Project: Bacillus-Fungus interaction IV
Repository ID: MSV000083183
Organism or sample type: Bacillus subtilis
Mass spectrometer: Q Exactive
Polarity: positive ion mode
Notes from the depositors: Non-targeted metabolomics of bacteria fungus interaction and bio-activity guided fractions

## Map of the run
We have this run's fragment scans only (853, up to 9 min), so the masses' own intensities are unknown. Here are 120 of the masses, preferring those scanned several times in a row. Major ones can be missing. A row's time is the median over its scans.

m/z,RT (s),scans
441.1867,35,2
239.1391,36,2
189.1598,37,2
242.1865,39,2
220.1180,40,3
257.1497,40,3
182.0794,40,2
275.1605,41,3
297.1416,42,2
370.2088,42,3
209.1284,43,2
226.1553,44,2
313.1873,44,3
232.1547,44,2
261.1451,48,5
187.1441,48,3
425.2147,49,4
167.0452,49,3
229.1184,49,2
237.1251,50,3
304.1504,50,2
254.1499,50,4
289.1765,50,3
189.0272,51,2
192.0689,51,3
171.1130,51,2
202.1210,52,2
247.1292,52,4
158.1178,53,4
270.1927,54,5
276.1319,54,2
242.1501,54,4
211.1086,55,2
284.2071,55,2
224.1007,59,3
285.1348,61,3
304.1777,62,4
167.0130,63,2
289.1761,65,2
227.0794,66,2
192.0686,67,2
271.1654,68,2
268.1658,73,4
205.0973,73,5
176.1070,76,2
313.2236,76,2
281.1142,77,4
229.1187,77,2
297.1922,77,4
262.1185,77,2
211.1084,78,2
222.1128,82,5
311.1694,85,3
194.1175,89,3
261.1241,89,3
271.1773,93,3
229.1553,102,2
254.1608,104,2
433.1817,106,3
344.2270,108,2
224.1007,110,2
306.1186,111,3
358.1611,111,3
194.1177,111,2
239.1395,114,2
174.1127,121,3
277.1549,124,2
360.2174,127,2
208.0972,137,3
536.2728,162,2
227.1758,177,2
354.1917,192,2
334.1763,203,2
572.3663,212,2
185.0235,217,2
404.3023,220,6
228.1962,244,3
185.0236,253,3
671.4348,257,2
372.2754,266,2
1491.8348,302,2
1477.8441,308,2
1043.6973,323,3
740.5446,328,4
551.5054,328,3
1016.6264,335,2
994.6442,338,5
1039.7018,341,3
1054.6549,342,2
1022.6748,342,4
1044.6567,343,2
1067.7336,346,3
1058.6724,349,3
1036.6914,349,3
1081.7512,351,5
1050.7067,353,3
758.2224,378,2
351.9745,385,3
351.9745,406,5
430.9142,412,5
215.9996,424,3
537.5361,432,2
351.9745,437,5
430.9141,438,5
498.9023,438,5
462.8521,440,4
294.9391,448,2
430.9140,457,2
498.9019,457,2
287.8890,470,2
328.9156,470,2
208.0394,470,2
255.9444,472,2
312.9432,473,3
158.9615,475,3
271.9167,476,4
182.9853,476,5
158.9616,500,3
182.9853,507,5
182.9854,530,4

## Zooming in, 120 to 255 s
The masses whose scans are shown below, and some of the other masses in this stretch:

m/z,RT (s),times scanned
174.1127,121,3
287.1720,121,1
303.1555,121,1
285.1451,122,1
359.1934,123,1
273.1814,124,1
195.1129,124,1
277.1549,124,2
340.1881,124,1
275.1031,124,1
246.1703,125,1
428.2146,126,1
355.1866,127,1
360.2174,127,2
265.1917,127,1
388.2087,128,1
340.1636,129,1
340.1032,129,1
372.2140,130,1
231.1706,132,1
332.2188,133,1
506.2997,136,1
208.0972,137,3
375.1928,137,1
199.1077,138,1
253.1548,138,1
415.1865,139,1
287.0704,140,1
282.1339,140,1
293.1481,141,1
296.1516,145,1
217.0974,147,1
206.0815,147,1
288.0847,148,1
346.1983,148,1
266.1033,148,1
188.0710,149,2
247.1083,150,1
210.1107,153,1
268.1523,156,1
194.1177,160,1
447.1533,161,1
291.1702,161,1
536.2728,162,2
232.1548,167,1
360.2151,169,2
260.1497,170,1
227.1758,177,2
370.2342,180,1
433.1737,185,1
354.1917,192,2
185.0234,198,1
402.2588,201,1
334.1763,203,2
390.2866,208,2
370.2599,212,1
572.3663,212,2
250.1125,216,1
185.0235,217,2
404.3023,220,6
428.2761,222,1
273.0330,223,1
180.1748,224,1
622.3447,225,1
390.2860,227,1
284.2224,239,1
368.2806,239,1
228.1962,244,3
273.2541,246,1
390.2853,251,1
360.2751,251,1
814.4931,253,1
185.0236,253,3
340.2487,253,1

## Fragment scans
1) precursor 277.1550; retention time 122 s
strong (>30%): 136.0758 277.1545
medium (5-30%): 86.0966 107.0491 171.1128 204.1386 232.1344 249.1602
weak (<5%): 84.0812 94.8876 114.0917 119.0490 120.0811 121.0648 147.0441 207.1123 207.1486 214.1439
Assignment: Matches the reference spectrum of Cyclo(Tyr-Leu). Formula C15H20N2O3, ion [M+H]+, structure Oc1ccc(CC2NC(=O)C(CC(C)C)NC2=O)cc1. Stereochemistry is not determined. Compound class: Carboxylic acids and derivatives.
Peaks: 84.0812 = C5H10N+; 86.0966 = C5H12N+; 107.0491 = C7H7O+; 114.0917 = C6H12NO+; 119.0490 = C8H7O+; 121.0648 = C8H9O+; 136.0758 = C8H10NO+; 147.0441 = C9H7O2+; 171.1128 = C8H15N2O2+; 204.1386 = C13H18NO+; 232.1344 = C14H18NO2+; 249.1602 = C14H21N2O2+; 277.1545 = C15H21N2O3+ (precursor)

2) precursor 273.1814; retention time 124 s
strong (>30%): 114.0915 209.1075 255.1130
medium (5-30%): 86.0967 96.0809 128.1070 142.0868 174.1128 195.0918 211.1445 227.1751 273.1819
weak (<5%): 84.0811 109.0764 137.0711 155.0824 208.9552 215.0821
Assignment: Likely formula C13H24N2O4 ([M+H]+, ion C13H25N2O4+). Class: Carboxylic acids and derivatives.
Peaks: 86.0967 = C5H12N+; 96.0809 = C6H10N+; 114.0915 = C6H12NO+; 128.1070 = C7H14NO+; 142.0868 = C7H12NO2+; 155.0824 = C7H11N2O2+; 174.1128 = C8H16NO3+; 211.1445 = C11H19N2O2+; 227.1751 = C12H23N2O2+; 273.1819 = C13H25N2O4+ (precursor)

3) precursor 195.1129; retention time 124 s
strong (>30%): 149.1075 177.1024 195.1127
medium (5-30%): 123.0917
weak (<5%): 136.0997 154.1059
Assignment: Composition C10H15N2O2+; not identified further.
Peaks: 123.0917 = C7H11N2+; 149.1075 = C9H13N2+; 177.1024 = C10H13N2O+; 195.1127 = C10H15N2O2+ (precursor)

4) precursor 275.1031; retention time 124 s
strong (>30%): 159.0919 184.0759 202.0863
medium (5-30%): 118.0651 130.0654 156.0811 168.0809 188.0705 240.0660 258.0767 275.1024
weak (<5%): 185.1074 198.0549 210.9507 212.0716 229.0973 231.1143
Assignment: Formula C14H14N2O4 ([M+H]+), rings plus double bonds: 9. No structure assigned.
Peaks: 118.0651 = C8H8N+; 130.0654 = C9H8N+; 156.0811 = C11H10N+; 159.0919 = C10H11N2+; 168.0809 = C12H10N+; 184.0759 = C12H10NO+; 188.0705 = C11H10NO2+; 202.0863 = C12H12NO2+; 240.0660 = C14H10NO3+; 258.0767 = C14H12NO4+; 275.1024 = C14H15N2O4+ (precursor)

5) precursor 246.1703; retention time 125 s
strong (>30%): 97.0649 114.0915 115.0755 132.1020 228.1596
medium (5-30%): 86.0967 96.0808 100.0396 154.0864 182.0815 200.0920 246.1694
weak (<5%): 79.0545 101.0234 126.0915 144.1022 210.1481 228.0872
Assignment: Composition C12H24NO4+; not identified further.
Peaks: 86.0967 = C5H12N+; 96.0808 = C6H10N+; 97.0649 = C6H9O+; 100.0396 = C4H6NO2+; 101.0234 = C4H5O3+; 114.0915 = C6H12NO+; 115.0755 = C6H11O2+; 132.1020 = C6H14NO2+; 228.1596 = C12H22NO3+; 246.1694 = C12H24NO4+ (precursor)

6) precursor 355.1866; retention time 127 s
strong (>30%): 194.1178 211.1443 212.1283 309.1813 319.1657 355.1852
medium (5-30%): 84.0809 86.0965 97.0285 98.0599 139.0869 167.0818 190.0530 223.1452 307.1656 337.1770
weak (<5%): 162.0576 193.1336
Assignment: Likely formula C17H26N2O6 ([M+H]+, ion C17H27N2O6+).
Possible structures for C17H26N2O6 [M+H]+ (probability): 0.27 CC(C)CC1C(=O)N2CCCC2C2(O)OC(C(=O)O)(C(C)C)C(=O)N12; 0.73 other
Peaks: 84.0809 = C5H10N+; 86.0965 = C5H12N+; 97.0285 = C5H5O2+; 98.0599 = C5H8NO+; 139.0869 = C7H11N2O+; 167.0818 = C8H11N2O2+; 193.1336 = C11H17N2O+; 194.1178 = C11H16NO2+; 211.1443 = C11H19N2O2+; 212.1283 = C11H18NO3+; 223.1452 = C12H19N2O2+; 307.1656 = C16H23N2O4+; 309.1813 = C16H25N2O4+; 319.1657 = C17H23N2O4+; 337.1770 = C17H25N2O5+; 355.1852 = C17H27N2O6+ (precursor)

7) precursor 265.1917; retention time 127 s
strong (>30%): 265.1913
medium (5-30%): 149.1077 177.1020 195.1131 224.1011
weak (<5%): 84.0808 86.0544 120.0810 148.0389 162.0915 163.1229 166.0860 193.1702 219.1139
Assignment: Ion formula probably C15H25N2O2+.
Peaks: 84.0808 = C5H10N+; 120.0810 = C8H10N+; 149.1077 = C9H13N2+; 162.0915 = C10H12NO+; 163.1229 = C10H15N2+; 166.0860 = C9H12NO2+; 177.1020 = C10H13N2O+; 193.1702 = C12H21N2+; 195.1131 = C10H15N2O2+; 265.1913 = C15H25N2O2+ (precursor)

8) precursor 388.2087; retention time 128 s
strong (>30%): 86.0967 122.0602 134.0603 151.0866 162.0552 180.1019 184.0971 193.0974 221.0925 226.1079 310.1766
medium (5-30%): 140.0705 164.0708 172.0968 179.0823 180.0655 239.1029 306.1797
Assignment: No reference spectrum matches. Ranked ion formulas (unconfirmed): C17H30N3O7+ 0.56. The first would be C17H29N3O7 as [M+H]+. Under C17H30N3O7+: fragment formulas: 310.1766 C15H24N3O4+, 239.1029 C11H15N2O4+, 226.1079 C11H16NO4+, 193.0974 C10H13N2O2+, 184.0971 C9H14NO3+, 180.1019 C10H14NO2+, 180.0655 C9H10NO3+, 179.0823 C9H11N2O2+, 172.0968 C8H14NO3+, 164.0708 C9H10NO2+, 162.0552 C9H8NO2+, 151.0866 C8H11N2O+, 140.0705 C7H10NO2+, 134.0603 C8H8NO+, 122.0602 C7H8NO+, 86.0967 C5H12N+.

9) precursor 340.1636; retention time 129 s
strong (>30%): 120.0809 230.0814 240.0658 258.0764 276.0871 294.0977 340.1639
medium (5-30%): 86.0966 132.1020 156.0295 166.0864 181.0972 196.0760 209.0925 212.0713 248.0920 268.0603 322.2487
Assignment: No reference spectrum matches. Formula: undetermined. Fragments with one fitting formula: 132.1020 C6H14NO2+, 120.0809 C8H10N+, 86.0966 C5H12N+.

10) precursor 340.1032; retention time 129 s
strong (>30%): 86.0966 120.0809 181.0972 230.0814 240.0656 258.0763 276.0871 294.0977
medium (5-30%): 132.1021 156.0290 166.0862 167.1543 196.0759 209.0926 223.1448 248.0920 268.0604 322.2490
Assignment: Likely formula C15H17NO8 ([M+H]+, ion C15H18NO8+). Class: Carboxylic acids and derivatives.
Possible structures for C15H17NO8 [M+H]+ (probability): 0.20 O=C(O)CC(O)(CC(=O)O)C(=O)NC(Cc1ccccc1)C(=O)O; 0.17 O=C(O)CC(O)(CC(=O)NC(Cc1ccccc1)C(=O)O)C(=O)O; 0.63 other
Peaks: 86.0966 = C5H12N+; 120.0809 = C8H10N+; 156.0290 = C6H6NO4+; 166.0862 = C9H12NO2+; 196.0759 = C13H10NO+; 230.0814 = C13H12NO3+; 240.0656 = C14H10NO3+; 248.0920 = C13H14NO4+; 258.0763 = C14H12NO4+; 268.0604 = C15H10NO4+; 276.0871 = C14H14NO5+; 294.0977 = C14H16NO6+

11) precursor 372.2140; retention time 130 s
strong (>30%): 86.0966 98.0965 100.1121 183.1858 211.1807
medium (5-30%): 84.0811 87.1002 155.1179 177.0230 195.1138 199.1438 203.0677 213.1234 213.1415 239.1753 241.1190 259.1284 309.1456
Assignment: Likely formula C17H29N3O6 ([M+H]+, ion C17H30N3O6+). This scan alone may not settle the call.
Peaks: 84.0811 = C5H10N+; 86.0966 = C5H12N+; 98.0965 = C6H12N+; 100.1121 = C6H14N+; 155.1179 = C8H15N2O+; 183.1858 = C11H23N2+; 195.1138 = C10H15N2O2+; 199.1438 = C10H19N2O2+; 211.1807 = C12H23N2O+; 213.1234 = C10H17N2O3+; 239.1753 = C13H23N2O2+; 241.1190 = C11H17N2O4+; 259.1284 = C11H19N2O5+; 309.1456 = C15H21N2O5+

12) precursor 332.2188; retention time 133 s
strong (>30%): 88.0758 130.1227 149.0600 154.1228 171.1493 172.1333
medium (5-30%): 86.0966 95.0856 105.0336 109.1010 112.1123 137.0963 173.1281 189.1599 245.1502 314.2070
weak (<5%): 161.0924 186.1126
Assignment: Ion formula probably C15H30N3O5+.
Peaks: 86.0966 = C5H12N+; 88.0758 = C4H10NO+; 95.0856 = C7H11+; 105.0336 = C7H5O+; 109.1010 = C8H13+; 112.1123 = C7H14N+; 130.1227 = C7H16NO+; 137.0963 = C9H13O+; 149.0600 = C9H9O2+; 154.1228 = C9H16NO+; 161.0924 = C6H13N2O3+; 171.1493 = C9H19N2O+; 172.1333 = C9H18NO2+; 173.1281 = C8H17N2O2+; 186.1126 = C9H16NO3+; 189.1599 = C9H21N2O2+; 245.1502 = C11H21N2O4+; 314.2070 = C15H28N3O4+

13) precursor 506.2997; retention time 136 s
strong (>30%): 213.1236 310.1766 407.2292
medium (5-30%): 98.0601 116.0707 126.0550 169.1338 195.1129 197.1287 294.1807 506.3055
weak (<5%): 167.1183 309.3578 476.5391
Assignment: Likely formula C25H39N5O6 ([M+H]+, ion C25H40N5O6+). Class: Polypeptides.
Possible structures for C25H39N5O6 [M+H]+ (probability): 0.20 CC(C)C(N)C(=O)N1CCCC1C(=O)N1CCCC1C(=O)N1CCCC1C(=O)N1CCCC1C(=O)O (in silico); 0.80 other
Peaks: 98.0601 = C5H8NO+; 116.0707 = C5H10NO2+; 126.0550 = C6H8NO2+; 167.1183 = C9H15N2O+; 169.1338 = C9H17N2O+; 195.1129 = C10H15N2O2+; 197.1287 = C10H17N2O2+; 213.1236 = C10H17N2O3+; 294.1807 = C15H24N3O3+; 310.1766 = C15H24N3O4+; 407.2292 = C20H31N4O5+

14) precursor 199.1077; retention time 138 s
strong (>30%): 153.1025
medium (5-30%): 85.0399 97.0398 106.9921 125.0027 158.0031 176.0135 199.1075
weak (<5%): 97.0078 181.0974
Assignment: Likely formula C9H14N2O3 ([M+H]+, ion C9H15N2O3+). Class: Carboxylic acids and derivatives.
Peaks: 85.0399 = C3H5N2O+; 97.0398 = C4H5N2O+; 153.1025 = C8H13N2O+; 199.1075 = C9H15N2O3+ (precursor)

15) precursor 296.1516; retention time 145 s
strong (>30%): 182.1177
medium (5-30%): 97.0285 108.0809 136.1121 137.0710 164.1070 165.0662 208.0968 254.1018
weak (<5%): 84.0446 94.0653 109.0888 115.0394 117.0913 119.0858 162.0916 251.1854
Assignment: Composition C15H22NO5+; not identified further.
Peaks: 94.0653 = C6H8N+; 97.0285 = C5H5O2+; 108.0809 = C7H10N+; 119.0858 = C9H11+; 136.1121 = C9H14N+; 164.1070 = C10H14NO+; 182.1177 = C10H16NO2+; 208.0968 = C11H14NO3+; 254.1018 = C12H16NO5+

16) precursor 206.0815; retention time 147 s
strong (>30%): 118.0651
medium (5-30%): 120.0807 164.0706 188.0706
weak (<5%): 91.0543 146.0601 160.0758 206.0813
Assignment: Composition C11H12NO3+; not identified further.
Peaks: 118.0651 = C8H8N+; 120.0807 = C8H10N+; 146.0601 = C9H8NO+; 164.0706 = C9H10NO2+; 188.0706 = C11H10NO2+; 206.0813 = C11H12NO3+ (precursor)

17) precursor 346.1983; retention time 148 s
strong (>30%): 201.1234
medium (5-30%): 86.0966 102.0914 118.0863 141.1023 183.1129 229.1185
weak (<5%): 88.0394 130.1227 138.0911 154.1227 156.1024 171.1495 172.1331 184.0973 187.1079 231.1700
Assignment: Likely formula C15H27N3O6 ([M+H]+, ion C15H28N3O6+).
Possible structures for C15H27N3O6 [M+H]+ (probability): 0.15 Asp-Ile-Val, CCC(C)C(NC(=O)C(N)CC(=O)O)C(=O)NC(C(=O)O)C(C)C; 0.12 Asp-Leu-Val, CC(C)CC(NC(=O)C(N)CC(=O)O)C(=O)NC(C(=O)O)C(C)C; 0.73 other
Peaks: 86.0966 = C5H12N+; 102.0914 = C5H12NO+; 118.0863 = C5H12NO2+; 130.1227 = C7H16NO+; 141.1023 = C7H13N2O+; 156.1024 = C8H14NO2+; 171.1495 = C9H19N2O+; 183.1129 = C9H15N2O2+; 201.1234 = C9H17N2O3+; 229.1185 = C10H17N2O4+

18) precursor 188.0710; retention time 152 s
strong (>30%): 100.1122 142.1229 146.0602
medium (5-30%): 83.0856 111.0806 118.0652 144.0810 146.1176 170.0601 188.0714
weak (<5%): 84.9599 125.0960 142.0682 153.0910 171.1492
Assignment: Composition C11H10NO2+; not identified further. Much of the strong signal is not assigned to this ion.

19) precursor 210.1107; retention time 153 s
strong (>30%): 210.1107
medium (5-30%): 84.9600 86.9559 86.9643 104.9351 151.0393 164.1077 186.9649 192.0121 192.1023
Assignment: Composition C9H17NNaO3+; not identified further. This ion alone may not settle the call.

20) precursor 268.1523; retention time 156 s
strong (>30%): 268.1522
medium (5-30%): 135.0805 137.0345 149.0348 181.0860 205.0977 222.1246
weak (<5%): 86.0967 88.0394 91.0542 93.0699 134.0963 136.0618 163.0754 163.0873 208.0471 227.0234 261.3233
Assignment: Ion formula probably C12H23NNaO4+. This ion alone may not settle the call.

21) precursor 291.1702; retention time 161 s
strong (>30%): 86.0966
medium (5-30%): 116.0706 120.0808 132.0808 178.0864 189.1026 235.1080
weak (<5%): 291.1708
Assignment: Likely formula C16H22N2O3 ([M+H]+, ion C16H23N2O3+).
Peaks: 86.0966 = C5H12N+; 116.0706 = C5H10NO2+; 120.0808 = C8H10N+; 132.0808 = C9H10N+; 178.0864 = C10H12NO2+; 189.1026 = C11H13N2O+; 235.1080 = C12H15N2O3+; 291.1708 = C16H23N2O3+ (precursor)

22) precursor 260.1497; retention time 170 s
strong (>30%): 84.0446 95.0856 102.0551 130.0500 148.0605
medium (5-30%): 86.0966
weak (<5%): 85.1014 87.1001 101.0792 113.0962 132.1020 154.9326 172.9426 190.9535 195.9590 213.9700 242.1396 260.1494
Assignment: Likely formula C12H21NO5 ([M+H]+, ion C12H22NO5+). Class: Carboxylic acids and derivatives.
Possible structures for C12H21NO5 [M+H]+ (probability): 0.13 CC(C)CCCC(=O)NC(CCC(=O)O)C(=O)O (in silico); 0.04 Glu-C7:0, CCCCCCC(=O)NC(CCC(=O)O)C(=O)O (in silico); 0.03 CCC(C)CCC(=O)NC(CCC(=O)O)C(=O)O (in silico); 0.80 other
Peaks: 84.0446 = C4H6NO+; 86.0966 = C5H12N+; 95.0856 = C7H11+; 102.0551 = C4H8NO2+; 113.0962 = C7H13O+; 130.0500 = C5H8NO3+; 148.0605 = C5H10NO4+; 260.1494 = C12H22NO5+ (precursor)

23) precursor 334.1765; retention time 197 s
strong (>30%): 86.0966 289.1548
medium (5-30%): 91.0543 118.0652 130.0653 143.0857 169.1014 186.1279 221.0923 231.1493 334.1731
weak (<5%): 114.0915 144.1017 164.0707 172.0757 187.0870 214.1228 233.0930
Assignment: Likely formula C17H23N3O4 ([M+H]+, ion C17H24N3O4+).
Peaks: 86.0966 = C5H12N+; 91.0543 = C7H7+; 114.0915 = C6H12NO+; 118.0652 = C8H8N+; 130.0653 = C9H8N+; 143.0857 = C11H11+; 169.1014 = C13H13+; 186.1279 = C13H16N+; 221.0923 = C11H13N2O3+; 231.1493 = C14H19N2O+; 289.1548 = C16H21N2O3+; 334.1731 = C17H24N3O4+ (precursor)

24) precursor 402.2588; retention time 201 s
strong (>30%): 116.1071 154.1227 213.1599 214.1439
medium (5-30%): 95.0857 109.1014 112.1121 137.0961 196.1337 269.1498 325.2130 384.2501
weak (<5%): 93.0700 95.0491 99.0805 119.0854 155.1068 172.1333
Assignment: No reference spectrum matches. Ranked ion formulas (unconfirmed): C19H36N3O6+ 0.66. The first would be C19H35N3O6 as [M+H]+. Under C19H36N3O6+: assigned product ions: 384.2501 C19H34N3O5+, 325.2130 C17H29N2O4+, 269.1498 C13H21N2O4+, 214.1439 C11H20NO3+, 213.1599 C11H21N2O2+, 196.1337 C11H18NO2+, 154.1227 C9H16NO+, 137.0961 C9H13O+, 116.1071 C6H14NO+, 112.1121 C7H14N+, 109.1014 C8H13+, 95.0857 C7H11+.

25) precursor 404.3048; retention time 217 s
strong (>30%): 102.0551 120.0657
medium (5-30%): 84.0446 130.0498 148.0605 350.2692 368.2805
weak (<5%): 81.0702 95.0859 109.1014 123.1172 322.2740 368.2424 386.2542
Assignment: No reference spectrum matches. Formula: undetermined. Fragments with one fitting formula: 130.0498 C5H8NO3+, 120.0657 C4H10NO3+, 102.0551 C4H8NO2+, 84.0446 C4H6NO+.

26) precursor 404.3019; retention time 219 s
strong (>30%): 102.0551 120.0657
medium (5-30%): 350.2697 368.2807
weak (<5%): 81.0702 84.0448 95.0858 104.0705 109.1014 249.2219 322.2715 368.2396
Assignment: Likely formula C21H41NO6 ([M+H]+, ion C21H42NO6+).
Peaks: 102.0551 = C4H8NO2+; 120.0657 = C4H10NO3+; 350.2697 = C21H36NO3+; 368.2807 = C21H38NO4+

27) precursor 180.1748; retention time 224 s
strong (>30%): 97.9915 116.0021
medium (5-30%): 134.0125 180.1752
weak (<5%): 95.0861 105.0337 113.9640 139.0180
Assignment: Composition C12H22N+; not identified further. This ion alone may not settle the call. Much of the strong signal is not assigned to this ion.

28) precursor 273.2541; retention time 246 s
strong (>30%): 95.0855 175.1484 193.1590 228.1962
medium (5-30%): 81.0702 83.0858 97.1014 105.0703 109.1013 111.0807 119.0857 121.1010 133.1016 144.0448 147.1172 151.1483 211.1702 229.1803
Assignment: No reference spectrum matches. Ranked ion formulas (unconfirmed): C15H33N2O2+ 0.13. Losses from the precursor: C2H7N to 228.1962. Fragments with one fitting formula: 151.1483 C11H19+, 109.1013 C8H13+, 97.1014 C7H13+, 95.0855 C7H11+, 83.0858 C6H11+, 81.0702 C6H9+.

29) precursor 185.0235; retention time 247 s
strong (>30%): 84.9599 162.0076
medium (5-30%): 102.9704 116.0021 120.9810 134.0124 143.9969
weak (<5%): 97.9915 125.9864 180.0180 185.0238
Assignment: Probably not a sample metabolite as such: calcium adduct ion, CaC5H9N2O3+.

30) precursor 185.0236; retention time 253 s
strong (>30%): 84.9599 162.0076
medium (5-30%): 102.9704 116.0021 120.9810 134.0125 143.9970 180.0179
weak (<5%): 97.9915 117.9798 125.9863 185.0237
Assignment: Probably not a sample metabolite as such: calcium adduct ion, CaC5H9N2O3+.

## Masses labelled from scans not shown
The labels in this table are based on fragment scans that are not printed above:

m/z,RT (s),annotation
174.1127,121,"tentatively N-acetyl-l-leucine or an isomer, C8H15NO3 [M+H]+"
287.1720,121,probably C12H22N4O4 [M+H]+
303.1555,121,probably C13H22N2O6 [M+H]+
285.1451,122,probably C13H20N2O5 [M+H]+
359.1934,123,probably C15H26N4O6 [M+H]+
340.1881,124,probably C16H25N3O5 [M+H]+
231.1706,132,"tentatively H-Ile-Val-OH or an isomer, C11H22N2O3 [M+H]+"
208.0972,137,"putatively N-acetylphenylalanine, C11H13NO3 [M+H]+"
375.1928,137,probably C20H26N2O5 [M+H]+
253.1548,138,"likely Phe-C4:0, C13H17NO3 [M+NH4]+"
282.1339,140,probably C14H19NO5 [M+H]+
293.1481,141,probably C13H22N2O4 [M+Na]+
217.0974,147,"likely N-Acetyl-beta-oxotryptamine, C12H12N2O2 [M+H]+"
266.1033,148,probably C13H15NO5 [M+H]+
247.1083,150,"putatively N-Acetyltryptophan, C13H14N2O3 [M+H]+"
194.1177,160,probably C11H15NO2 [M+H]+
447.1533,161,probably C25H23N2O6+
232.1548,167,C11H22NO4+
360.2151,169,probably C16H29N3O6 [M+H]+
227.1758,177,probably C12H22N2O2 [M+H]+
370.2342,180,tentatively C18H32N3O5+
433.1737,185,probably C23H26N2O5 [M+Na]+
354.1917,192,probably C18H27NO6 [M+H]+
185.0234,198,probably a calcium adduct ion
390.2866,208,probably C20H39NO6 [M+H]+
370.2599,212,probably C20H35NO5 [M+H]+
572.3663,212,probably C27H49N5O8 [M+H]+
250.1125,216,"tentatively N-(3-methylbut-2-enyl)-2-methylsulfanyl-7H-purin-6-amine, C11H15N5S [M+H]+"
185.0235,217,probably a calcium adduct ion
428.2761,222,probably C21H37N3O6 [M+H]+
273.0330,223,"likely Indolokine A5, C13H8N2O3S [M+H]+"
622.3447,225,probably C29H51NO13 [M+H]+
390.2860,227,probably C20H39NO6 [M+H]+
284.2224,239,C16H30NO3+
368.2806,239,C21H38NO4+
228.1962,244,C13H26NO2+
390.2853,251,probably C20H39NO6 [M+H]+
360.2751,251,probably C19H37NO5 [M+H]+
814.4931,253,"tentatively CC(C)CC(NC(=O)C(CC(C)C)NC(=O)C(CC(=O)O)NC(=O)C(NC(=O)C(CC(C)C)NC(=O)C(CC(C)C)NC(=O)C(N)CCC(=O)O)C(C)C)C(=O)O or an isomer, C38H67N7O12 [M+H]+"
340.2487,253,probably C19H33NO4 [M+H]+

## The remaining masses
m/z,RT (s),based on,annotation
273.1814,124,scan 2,probably C13H24N2O4 [M+H]+
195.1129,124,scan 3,C10H15N2O2+
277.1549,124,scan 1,"putatively Cyclo(Tyr-Leu) or an isomer, C15H20N2O3 [M+H]+"
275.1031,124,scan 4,probably C14H14N2O4 [M+H]+
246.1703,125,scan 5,C12H24NO4+
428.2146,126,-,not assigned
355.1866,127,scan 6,probably C17H26N2O6 [M+H]+
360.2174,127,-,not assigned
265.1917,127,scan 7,tentatively C15H25N2O2+
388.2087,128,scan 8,not assigned
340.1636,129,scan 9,not assigned
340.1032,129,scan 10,probably C15H17NO8 [M+H]+
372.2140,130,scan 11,probably C17H29N3O6 [M+H]+
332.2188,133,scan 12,tentatively C15H30N3O5+
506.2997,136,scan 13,probably C25H39N5O6 [M+H]+
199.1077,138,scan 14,probably C9H14N2O3 [M+H]+
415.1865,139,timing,probably [2M+H]+ of the molecule that gives 208.0972 (putatively N-acetylphenylalanine)
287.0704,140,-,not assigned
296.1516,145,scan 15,C15H22NO5+
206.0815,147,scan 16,C11H12NO3+
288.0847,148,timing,probably [M+Na]+ of the molecule that gives 266.1033 (C13H15NO5)
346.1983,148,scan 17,probably C15H27N3O6 [M+H]+
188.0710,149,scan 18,probably C11H10NO2+ (the spectrum may be mixed)
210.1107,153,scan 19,probably C9H17NNaO3+
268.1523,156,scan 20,tentatively C12H23NNaO4+
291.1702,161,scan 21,probably C16H22N2O3 [M+H]+
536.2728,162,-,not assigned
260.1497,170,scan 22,probably C12H21NO5 [M+H]+
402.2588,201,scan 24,not assigned
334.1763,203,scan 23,probably C17H23N3O4 [M+H]+
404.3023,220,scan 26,probably C21H41NO6 [M+H]+
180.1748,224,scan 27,probably C12H22N+ (the spectrum may be mixed)
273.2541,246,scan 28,not assigned
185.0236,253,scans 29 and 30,probably a calcium adduct ion

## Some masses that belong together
- At 137 s, 2 masses probably come from one molecule, putatively N-acetylphenylalanine (C11H13NO3): 208.0972 [M+H]+ and 415.1865 [2M+H]+.
- At 148 s, 2 masses probably come from one molecule, C13H15NO5: 266.1033 [M+H]+ and 288.0847 [M+Na]+.